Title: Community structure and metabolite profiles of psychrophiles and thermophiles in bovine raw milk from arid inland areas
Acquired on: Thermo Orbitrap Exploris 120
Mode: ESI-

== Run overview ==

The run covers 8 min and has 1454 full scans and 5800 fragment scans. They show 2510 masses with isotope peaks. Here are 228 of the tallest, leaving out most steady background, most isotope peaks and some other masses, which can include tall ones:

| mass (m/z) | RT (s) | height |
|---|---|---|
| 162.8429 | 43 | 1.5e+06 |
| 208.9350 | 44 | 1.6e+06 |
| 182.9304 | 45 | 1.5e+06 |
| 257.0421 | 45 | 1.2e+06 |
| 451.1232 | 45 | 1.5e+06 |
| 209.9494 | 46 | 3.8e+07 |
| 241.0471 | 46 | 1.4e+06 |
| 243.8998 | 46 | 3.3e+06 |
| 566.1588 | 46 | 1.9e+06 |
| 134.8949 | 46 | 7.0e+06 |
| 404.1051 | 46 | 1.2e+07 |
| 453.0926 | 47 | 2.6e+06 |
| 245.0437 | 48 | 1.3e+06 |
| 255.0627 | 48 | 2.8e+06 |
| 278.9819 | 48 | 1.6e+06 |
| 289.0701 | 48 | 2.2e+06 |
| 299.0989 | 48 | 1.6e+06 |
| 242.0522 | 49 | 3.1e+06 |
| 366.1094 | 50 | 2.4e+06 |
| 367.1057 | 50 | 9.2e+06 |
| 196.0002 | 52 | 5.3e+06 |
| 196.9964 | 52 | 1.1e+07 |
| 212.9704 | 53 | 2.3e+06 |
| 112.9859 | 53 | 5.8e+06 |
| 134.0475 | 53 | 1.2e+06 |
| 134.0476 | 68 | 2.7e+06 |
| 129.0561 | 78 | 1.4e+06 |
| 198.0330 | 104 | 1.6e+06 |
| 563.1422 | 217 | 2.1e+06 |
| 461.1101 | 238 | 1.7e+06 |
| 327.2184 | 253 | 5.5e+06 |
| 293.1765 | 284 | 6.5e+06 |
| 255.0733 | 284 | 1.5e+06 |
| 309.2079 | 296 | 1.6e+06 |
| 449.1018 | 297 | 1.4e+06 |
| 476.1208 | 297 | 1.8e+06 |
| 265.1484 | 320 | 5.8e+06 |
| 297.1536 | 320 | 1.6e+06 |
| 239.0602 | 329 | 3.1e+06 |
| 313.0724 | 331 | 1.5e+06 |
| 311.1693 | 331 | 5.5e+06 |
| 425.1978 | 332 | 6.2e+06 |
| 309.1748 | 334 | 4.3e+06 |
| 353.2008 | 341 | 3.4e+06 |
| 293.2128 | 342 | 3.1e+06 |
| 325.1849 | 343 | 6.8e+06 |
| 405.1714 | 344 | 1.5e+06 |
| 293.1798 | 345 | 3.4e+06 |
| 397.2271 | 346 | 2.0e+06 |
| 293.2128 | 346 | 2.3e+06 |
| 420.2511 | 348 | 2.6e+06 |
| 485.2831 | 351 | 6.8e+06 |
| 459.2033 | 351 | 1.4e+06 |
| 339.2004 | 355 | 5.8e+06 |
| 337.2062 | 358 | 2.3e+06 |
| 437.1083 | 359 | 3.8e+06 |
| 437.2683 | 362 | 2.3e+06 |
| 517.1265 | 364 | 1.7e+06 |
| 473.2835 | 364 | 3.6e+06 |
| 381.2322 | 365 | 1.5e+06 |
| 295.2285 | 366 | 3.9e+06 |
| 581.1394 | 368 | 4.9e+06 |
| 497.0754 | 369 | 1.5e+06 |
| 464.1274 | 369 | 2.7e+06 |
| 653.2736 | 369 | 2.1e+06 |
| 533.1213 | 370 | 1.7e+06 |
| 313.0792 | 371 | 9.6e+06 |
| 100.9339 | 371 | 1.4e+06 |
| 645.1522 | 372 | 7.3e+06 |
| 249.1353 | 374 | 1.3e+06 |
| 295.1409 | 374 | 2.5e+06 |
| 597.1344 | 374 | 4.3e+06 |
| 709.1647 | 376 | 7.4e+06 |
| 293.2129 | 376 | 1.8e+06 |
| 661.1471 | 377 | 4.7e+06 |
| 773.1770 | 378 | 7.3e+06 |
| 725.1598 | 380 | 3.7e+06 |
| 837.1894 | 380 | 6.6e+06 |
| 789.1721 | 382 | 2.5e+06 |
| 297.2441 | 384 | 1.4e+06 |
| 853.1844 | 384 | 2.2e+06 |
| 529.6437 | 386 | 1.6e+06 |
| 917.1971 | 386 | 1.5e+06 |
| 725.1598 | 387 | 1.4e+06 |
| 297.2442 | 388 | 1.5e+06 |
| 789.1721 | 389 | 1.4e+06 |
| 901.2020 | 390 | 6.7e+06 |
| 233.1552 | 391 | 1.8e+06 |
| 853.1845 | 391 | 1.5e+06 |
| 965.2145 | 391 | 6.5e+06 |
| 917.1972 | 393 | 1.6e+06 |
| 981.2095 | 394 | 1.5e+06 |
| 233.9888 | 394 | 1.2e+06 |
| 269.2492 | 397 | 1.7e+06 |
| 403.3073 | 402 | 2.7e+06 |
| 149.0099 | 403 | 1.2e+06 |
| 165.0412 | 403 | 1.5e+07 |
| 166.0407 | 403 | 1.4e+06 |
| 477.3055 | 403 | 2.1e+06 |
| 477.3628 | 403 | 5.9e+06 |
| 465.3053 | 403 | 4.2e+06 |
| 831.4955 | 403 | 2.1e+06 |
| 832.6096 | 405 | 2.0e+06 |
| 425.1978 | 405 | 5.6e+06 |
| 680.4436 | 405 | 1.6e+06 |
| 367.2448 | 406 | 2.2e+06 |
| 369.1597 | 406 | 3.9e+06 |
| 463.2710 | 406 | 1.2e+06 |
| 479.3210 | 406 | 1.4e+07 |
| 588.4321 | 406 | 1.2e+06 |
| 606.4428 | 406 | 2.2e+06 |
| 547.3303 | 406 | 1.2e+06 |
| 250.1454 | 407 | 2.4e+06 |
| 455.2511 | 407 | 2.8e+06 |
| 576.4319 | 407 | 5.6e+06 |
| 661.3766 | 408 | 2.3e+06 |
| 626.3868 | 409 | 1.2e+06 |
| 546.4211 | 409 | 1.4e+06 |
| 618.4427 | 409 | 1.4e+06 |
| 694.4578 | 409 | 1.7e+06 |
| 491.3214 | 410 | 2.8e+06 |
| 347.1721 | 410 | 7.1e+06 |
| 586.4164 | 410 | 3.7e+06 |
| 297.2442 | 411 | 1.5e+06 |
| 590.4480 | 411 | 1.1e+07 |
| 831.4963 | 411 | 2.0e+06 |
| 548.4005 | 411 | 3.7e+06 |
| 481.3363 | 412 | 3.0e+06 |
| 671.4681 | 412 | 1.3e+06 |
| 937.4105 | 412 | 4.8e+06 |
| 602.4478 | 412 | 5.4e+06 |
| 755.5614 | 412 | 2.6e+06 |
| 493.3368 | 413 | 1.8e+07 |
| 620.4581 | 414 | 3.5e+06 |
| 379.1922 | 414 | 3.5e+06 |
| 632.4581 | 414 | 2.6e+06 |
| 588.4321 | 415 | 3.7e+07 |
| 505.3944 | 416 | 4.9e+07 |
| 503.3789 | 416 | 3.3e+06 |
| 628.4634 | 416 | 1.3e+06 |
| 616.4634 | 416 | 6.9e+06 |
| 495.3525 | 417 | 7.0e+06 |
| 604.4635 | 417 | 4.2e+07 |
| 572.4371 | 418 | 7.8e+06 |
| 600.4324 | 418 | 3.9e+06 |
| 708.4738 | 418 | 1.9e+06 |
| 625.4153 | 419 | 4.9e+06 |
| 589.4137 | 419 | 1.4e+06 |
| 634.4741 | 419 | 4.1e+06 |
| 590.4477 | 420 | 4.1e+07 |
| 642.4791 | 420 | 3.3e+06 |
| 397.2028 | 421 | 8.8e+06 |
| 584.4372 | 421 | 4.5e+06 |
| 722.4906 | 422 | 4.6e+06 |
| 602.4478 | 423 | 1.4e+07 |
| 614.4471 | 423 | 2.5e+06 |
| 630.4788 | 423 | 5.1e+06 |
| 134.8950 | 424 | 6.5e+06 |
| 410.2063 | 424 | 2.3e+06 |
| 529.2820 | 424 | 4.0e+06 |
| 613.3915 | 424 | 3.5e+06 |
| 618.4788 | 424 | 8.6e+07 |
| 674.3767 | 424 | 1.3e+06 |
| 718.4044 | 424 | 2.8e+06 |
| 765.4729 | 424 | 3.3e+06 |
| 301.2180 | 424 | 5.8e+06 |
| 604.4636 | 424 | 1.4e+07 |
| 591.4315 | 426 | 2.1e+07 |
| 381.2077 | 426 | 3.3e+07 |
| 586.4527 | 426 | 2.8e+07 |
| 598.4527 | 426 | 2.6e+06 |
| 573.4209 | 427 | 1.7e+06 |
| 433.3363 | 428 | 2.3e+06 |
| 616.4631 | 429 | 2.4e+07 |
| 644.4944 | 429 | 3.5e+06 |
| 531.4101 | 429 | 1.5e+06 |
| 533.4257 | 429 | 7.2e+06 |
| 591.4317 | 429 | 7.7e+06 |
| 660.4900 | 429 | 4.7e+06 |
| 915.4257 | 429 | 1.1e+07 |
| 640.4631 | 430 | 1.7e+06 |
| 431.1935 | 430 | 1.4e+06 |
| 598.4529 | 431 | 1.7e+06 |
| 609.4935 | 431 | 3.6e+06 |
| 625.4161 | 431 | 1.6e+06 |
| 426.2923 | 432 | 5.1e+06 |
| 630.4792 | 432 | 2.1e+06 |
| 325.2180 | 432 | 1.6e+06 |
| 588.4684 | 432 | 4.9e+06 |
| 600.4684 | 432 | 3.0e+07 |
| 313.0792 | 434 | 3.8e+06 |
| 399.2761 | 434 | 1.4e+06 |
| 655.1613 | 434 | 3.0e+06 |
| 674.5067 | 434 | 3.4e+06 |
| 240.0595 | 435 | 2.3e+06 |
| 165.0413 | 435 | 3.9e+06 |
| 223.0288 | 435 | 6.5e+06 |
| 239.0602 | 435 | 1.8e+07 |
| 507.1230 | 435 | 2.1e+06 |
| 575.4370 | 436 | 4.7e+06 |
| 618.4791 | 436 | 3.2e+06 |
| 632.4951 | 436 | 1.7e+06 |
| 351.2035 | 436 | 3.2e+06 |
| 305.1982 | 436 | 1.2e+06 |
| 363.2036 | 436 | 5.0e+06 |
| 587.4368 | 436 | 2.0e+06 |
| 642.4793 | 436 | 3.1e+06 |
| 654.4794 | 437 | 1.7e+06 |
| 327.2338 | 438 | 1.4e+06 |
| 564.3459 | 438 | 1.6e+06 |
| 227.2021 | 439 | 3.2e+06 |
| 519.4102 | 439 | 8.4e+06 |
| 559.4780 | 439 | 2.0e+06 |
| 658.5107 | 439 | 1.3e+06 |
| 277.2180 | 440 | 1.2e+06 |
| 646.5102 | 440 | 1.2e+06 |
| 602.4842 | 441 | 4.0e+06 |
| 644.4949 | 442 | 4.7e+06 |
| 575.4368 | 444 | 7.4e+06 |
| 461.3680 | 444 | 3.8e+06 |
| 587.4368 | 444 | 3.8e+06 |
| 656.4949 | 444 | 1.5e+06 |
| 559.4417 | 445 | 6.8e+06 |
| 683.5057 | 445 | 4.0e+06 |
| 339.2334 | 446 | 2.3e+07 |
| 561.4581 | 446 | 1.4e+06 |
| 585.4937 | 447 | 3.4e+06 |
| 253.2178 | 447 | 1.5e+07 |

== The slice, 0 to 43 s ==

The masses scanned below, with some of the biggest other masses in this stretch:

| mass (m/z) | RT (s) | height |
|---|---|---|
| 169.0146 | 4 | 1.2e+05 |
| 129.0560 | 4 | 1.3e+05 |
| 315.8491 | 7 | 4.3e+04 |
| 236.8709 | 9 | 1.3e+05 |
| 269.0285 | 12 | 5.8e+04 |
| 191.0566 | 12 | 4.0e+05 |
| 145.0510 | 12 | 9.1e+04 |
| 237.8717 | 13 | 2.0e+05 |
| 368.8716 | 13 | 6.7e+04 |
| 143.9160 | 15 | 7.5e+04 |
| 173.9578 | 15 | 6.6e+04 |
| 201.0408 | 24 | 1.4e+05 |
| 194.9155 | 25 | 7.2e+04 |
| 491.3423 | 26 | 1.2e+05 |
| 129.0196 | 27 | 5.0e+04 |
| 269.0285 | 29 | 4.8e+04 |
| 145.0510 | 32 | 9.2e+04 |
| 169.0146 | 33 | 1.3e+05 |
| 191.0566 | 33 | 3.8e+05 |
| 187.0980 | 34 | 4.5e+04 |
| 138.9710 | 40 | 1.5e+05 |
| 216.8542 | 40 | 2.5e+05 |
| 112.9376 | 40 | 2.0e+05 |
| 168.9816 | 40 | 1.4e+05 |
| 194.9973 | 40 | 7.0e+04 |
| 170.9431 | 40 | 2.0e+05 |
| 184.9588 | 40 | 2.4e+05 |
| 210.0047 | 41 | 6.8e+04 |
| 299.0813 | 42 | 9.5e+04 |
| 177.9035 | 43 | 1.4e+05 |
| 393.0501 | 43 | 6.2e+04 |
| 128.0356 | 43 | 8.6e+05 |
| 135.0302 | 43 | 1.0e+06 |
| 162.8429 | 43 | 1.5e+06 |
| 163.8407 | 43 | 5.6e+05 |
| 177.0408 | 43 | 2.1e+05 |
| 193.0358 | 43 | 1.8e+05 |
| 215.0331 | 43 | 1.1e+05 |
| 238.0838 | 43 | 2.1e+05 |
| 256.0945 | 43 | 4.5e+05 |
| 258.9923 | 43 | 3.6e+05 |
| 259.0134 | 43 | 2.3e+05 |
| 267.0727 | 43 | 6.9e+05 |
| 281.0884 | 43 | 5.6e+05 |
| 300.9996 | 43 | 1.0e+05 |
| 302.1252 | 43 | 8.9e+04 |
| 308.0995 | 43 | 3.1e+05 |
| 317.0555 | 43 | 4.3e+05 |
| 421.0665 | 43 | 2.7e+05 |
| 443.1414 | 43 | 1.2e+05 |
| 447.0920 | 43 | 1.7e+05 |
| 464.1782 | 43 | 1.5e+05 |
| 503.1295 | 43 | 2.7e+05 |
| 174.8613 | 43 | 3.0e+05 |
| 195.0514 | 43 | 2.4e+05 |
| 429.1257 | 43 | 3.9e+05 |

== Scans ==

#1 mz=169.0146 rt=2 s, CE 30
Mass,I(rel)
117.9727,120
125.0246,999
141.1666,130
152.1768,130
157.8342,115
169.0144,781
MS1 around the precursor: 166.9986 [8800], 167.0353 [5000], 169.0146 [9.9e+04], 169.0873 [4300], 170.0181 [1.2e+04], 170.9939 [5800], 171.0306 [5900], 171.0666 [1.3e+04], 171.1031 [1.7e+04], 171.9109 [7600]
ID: Likely formula C7H6O5 ([M-H]-, ion C7H5O5-). (p = 0.97).
Peaks: 125.0246 C6H5O3- loss of CO2; 169.0144 C7H5O5- precursor

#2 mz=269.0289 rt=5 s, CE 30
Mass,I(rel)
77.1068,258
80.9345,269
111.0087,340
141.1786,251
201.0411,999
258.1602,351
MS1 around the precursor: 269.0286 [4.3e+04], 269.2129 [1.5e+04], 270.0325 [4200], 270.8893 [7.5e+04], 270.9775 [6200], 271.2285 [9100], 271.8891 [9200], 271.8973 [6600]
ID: Composition C9H10NaO8-; not identified further. This ion alone may not settle the call. (p = 0.91).
Peaks: 111.0087 C5H3O3-; 201.0411 C8H9O6- loss of CHNaO2

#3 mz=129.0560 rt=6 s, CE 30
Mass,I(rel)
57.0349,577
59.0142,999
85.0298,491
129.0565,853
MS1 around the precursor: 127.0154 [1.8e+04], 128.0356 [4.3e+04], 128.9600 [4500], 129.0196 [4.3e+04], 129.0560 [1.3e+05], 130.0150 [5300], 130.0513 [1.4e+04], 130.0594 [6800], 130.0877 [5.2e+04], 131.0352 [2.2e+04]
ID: Composition C6H9O3-; not identified further. (p = 1.00).
Peaks: 57.0349 C3H5O- loss of C3H4O2; 59.0142 C2H3O2- loss of C4H6O; 85.0298 C4H5O2- loss of C2H4O; 129.0565 C6H9O3- precursor

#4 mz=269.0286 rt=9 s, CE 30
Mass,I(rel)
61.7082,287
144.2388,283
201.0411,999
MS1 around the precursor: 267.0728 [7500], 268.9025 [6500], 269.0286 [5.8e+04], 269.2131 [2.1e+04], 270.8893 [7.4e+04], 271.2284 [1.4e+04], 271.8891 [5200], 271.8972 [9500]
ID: Composition C9H10NaO8-; not identified further. This ion alone may not settle the call. (p = 0.95).
Peaks: 201.0411 C8H9O6- loss of CHNaO2

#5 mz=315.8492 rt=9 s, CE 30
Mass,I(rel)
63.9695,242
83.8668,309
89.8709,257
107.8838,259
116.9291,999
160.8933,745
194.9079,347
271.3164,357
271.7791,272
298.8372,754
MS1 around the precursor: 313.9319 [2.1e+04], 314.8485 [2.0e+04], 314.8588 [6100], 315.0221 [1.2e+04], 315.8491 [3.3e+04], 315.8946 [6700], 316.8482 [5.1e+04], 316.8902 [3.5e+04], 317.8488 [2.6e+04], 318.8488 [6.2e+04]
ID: Reads as inorganic or metal-containing ion. (p = 0.65)

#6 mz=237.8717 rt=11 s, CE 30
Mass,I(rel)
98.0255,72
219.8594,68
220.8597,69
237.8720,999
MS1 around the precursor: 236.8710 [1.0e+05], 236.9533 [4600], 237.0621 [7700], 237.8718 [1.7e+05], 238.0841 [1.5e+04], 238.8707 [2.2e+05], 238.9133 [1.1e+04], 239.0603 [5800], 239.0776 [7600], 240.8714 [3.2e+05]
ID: Reads as inorganic or metal-containing ion. A better scan would help confirm this. (p = 0.78)

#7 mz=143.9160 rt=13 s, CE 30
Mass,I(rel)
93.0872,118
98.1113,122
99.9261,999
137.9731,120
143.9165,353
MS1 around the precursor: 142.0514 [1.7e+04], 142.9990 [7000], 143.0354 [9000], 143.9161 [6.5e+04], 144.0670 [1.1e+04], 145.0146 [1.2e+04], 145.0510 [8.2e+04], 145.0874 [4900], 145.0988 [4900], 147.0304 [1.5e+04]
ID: Reads as inorganic or metal-containing ion. (p = 0.65)

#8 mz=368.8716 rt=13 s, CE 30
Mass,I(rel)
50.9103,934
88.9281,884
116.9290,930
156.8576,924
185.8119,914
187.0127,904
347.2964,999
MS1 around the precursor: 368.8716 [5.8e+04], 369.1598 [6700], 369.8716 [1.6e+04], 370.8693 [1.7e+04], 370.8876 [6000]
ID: Reads as inorganic or metal-containing ion. (p = 0.65)

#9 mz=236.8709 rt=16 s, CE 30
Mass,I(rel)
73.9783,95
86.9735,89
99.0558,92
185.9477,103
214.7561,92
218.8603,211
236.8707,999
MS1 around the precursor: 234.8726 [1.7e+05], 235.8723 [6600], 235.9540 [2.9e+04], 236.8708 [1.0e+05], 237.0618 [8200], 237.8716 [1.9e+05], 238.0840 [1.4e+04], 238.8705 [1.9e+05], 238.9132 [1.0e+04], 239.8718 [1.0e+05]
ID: Reads as inorganic or metal-containing ion. (p = 0.65)

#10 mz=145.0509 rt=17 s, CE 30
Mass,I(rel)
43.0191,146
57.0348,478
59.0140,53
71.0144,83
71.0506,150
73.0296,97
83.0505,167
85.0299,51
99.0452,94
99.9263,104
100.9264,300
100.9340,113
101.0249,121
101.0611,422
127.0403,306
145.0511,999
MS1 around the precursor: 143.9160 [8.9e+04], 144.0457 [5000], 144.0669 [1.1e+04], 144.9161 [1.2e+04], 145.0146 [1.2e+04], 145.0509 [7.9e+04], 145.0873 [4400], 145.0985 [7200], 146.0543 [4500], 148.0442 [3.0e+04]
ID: Composition C6H9O4-; not identified further. (p = 1.00).
Peaks: 43.0191 C2H3O-; 57.0348 C3H5O- loss of C3H4O3; 59.0140 C2H3O2- loss of C4H6O2; 71.0144 C3H3O2- loss of C3H6O2; 71.0506 C4H7O- loss of C2H2O3; 73.0296 C3H5O2- loss of C3H4O2; 83.0505 C5H7O- loss of CH2O3; 85.0299 C4H5O2- loss of C2H4O2; 99.0452 C5H7O2- loss of CH2O2; 101.0249 C4H5O3- loss of C2H4O; 101.0611 C5H9O2- loss of CO2; 127.0403 C6H7O3- loss of H2O; 145.0511 C6H9O4- precursor

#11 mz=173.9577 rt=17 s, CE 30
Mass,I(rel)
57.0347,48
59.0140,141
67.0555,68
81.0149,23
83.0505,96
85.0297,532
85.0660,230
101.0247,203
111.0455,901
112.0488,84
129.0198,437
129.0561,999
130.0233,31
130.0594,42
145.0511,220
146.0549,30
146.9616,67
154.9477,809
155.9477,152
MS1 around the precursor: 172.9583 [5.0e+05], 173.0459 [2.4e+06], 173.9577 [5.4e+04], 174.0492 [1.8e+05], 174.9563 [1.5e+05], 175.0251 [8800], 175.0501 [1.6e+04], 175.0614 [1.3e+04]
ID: Not annotated. The spectrum may be mixed.

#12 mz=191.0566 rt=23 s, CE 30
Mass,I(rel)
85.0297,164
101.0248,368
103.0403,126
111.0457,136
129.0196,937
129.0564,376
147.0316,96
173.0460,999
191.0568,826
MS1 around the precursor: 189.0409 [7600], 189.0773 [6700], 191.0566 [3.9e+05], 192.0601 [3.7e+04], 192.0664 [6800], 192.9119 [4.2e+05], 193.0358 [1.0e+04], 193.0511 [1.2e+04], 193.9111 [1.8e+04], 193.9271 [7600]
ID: Composition C7H11O6-; not identified further. (p = 1.00).
Peaks: 85.0297 C4H5O2-; 101.0248 C4H5O3- loss of C3H6O3; 103.0403 C4H7O3- loss of C3H4O3; 111.0457 C6H7O2- loss of CH4O4; 129.0196 C5H5O4- loss of C2H6O2; 129.0564 C6H9O3- loss of CH2O3; 173.0460 C7H9O5- loss of H2O; 191.0568 C7H11O6- precursor

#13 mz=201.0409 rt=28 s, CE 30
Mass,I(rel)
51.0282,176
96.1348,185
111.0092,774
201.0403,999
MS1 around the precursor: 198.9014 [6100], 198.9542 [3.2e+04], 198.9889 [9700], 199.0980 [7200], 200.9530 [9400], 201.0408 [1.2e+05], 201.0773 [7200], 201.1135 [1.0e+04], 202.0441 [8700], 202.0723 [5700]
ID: Composition C8H9O6-; not identified further. (p = 0.97).
Peaks: 111.0092 C5H3O3- loss of C3H6O3; 201.0403 C8H9O6- precursor
Chance of each structure for C8H10O6 [M-H]-: 6,9-dihydroxy-2,3,6,9-tetrahydro-1,4-dioxecine-5,10-dione, O=C1OCCOC(=O)C(O)C=CC1O (0.14); Ethyl aconitate, CCOC(=O)C=C(CC(=O)O)C(=O)O (0.05); 2-[2-(2-ethoxy-2-oxoethyl)-3-oxooxiran-2-yl]acetic acid, CCOC(=O)CC1(CC(=O)O)OC1=O (0.04); other (0.77)

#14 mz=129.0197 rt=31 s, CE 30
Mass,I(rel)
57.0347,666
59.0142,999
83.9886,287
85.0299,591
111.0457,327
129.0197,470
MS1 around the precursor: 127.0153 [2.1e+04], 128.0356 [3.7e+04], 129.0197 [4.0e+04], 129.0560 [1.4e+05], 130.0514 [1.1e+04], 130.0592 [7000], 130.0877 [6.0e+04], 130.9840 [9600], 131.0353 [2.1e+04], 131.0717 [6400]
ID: Likely formula C5H6O4 ([M-H]-, ion C5H5O4-). (p = 0.86) The spectrum may be mixed.
Peaks: 57.0347 C3H5O- loss of C2O3; 59.0142 C2H3O2- loss of C3H2O2; 85.0299 C4H5O2- loss of CO2; 129.0197 C5H5O4- precursor
Chance of each structure for C5H6O4 [M-H]-: Acetylpyruvic acid, CC(=O)CC(=O)C(=O)O (0.21); O=C1CCC(C(=O)O)O1 (0.11); 3-hydroxy-2,3-dihydrofuran-2-carboxylic acid, O=C(O)C1OC=CC1O (in silico) (0.03); other (0.65)

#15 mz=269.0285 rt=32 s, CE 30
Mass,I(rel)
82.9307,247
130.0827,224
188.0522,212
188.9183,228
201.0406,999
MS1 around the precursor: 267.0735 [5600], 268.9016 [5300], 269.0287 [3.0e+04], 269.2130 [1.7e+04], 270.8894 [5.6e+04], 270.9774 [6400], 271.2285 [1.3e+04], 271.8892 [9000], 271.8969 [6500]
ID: Composition C9H10NaO8-; not identified further. This ion alone may not settle the call. (p = 0.92).
Peaks: 201.0406 C8H9O6- loss of CHNaO2

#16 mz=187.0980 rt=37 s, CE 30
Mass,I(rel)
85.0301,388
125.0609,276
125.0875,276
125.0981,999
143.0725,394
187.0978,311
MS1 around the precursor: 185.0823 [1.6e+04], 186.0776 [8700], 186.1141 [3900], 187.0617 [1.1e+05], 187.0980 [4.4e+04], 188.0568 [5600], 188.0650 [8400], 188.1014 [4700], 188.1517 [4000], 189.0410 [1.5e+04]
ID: Likely formula C9H16O4 ([M-H]-, ion C9H15O4-). (p = 0.90).
Peaks: 85.0301 C4H5O2-; 125.0609 C7H9O2- loss of C2H6O2; 125.0981 C8H13O- loss of CH2O3; 143.0725 C7H11O3- loss of C2H4O; 187.0978 C9H15O4- precursor
Chance of each structure for C9H16O4 [M-H]-: Azelaic acid, O=C(O)CCCCCCCC(=O)O (0.28); other (0.72)

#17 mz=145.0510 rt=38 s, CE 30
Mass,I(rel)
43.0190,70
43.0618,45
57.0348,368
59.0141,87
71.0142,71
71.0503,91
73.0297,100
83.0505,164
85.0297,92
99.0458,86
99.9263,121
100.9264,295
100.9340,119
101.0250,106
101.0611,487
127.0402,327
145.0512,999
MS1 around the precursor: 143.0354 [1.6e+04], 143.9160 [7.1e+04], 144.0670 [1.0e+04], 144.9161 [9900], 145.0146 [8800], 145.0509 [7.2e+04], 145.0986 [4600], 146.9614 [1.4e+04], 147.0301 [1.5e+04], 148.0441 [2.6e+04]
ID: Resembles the [M-H]- spectrum of 3-Hydroxyglutaric acid (O=C(O)CC(O)CC(=O)O, m/z 147.0299); the precursor differs by +CH2 -O. Ion C6H9O4-, neutral C6H10O4. Treat the relationship as a lead only.
Peaks: 43.0190 C2H3O-; 57.0348 C3H5O- loss of C3H4O3; 59.0141 C2H3O2- loss of C4H6O2; 83.0505 C5H7O- loss of CH2O3; 85.0297 C4H5O2- loss of C2H4O2; 99.0458 C5H7O2- loss of CH2O2; 101.0250 C4H5O3- loss of C2H4O; 101.0611 C5H9O2- loss of CO2; 127.0402 C6H7O3- loss of H2O; 145.0512 C6H9O4- precursor

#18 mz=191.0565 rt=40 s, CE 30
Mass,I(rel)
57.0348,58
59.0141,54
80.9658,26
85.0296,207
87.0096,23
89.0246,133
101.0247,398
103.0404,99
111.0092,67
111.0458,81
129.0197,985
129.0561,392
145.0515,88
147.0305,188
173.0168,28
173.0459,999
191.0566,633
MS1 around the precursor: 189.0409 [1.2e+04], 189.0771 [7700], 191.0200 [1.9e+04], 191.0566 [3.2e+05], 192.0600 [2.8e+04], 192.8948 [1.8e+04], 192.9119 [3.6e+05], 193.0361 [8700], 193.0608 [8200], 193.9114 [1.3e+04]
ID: Composition C7H11O6-; not identified further. (p = 1.00).
Peaks: 57.0348 C3H5O-; 59.0141 C2H3O2-; 85.0296 C4H5O2-; 89.0246 C3H5O3-; 101.0247 C4H5O3- loss of C3H6O3; 103.0404 C4H7O3- loss of C3H4O3; 111.0092 C5H3O3-; 111.0458 C6H7O2- loss of CH4O4; 129.0197 C5H5O4- loss of C2H6O2; 129.0561 C6H9O3- loss of CH2O3; 145.0515 C6H9O4- loss of CH2O2; 147.0305 C5H7O5- loss of C2H4O; 173.0459 C7H9O5- loss of H2O; 191.0566 C7H11O6- precursor

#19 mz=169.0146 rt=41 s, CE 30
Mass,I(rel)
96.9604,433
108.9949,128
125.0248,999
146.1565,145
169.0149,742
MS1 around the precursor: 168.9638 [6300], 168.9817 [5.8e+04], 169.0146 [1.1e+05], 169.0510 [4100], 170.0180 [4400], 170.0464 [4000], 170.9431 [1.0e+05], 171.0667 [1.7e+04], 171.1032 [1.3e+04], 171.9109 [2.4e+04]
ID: Composition C7H5O5-; not identified further. (p = 1.00).
Peaks: 125.0248 C6H5O3- loss of CO2; 169.0149 C7H5O5- precursor

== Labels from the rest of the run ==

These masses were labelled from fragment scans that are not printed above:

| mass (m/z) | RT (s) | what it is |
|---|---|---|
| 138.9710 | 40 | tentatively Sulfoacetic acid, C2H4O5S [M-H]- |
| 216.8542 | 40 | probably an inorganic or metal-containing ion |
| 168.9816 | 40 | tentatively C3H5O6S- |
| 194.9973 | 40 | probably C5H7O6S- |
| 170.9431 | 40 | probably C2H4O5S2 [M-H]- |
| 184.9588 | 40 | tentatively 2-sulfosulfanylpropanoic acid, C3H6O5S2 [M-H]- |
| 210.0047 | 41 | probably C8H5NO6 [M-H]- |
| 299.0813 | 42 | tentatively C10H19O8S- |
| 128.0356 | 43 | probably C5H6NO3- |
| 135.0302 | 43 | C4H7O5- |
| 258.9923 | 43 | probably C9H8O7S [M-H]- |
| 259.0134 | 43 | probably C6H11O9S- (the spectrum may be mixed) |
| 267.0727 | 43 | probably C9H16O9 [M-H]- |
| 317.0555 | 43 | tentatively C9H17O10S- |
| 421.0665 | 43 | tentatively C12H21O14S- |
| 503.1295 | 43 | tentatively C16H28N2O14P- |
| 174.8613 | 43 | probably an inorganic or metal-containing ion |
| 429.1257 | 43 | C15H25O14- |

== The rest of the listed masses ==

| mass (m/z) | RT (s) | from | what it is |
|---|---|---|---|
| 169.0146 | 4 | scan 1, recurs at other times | probably C7H6O5 [M-H]- (perhaps background, or a peak's tail) |
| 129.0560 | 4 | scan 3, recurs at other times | C6H9O3- (perhaps background, or a peak's tail) |
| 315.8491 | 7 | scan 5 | probably an inorganic or metal-containing ion |
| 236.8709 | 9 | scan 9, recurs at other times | probably an inorganic or metal-containing ion (perhaps background, or a peak's tail) |
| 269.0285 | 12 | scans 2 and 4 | probably C9H10NaO8- |
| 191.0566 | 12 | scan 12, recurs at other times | C7H11O6- (perhaps background, or a peak's tail) |
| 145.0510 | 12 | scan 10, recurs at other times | C6H9O4- (perhaps background, or a peak's tail) |
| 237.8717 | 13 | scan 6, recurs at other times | probably an inorganic or metal-containing ion (perhaps background, or a peak's tail) |
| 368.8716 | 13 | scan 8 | probably an inorganic or metal-containing ion |
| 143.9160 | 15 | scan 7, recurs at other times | probably an inorganic or metal-containing ion (perhaps background, or a peak's tail) |
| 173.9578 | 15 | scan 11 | unassigned |
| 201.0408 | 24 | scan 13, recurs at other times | C8H9O6- (perhaps background, or a peak's tail) |
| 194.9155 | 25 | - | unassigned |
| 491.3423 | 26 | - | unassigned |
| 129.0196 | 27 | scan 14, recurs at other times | probably C5H6O4 [M-H]- (the spectrum may be mixed) (perhaps background, or a peak's tail) |
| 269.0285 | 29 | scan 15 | probably C9H10NaO8- |
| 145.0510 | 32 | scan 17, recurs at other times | probably C6H10O4 [M-H]- (perhaps background, or a peak's tail) |
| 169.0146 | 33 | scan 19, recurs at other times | C7H5O5- (perhaps background, or a peak's tail) |
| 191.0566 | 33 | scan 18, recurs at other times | C7H11O6- (perhaps background, or a peak's tail) |
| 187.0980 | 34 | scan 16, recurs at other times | probably C9H16O4 [M-H]- (perhaps background, or a peak's tail) |
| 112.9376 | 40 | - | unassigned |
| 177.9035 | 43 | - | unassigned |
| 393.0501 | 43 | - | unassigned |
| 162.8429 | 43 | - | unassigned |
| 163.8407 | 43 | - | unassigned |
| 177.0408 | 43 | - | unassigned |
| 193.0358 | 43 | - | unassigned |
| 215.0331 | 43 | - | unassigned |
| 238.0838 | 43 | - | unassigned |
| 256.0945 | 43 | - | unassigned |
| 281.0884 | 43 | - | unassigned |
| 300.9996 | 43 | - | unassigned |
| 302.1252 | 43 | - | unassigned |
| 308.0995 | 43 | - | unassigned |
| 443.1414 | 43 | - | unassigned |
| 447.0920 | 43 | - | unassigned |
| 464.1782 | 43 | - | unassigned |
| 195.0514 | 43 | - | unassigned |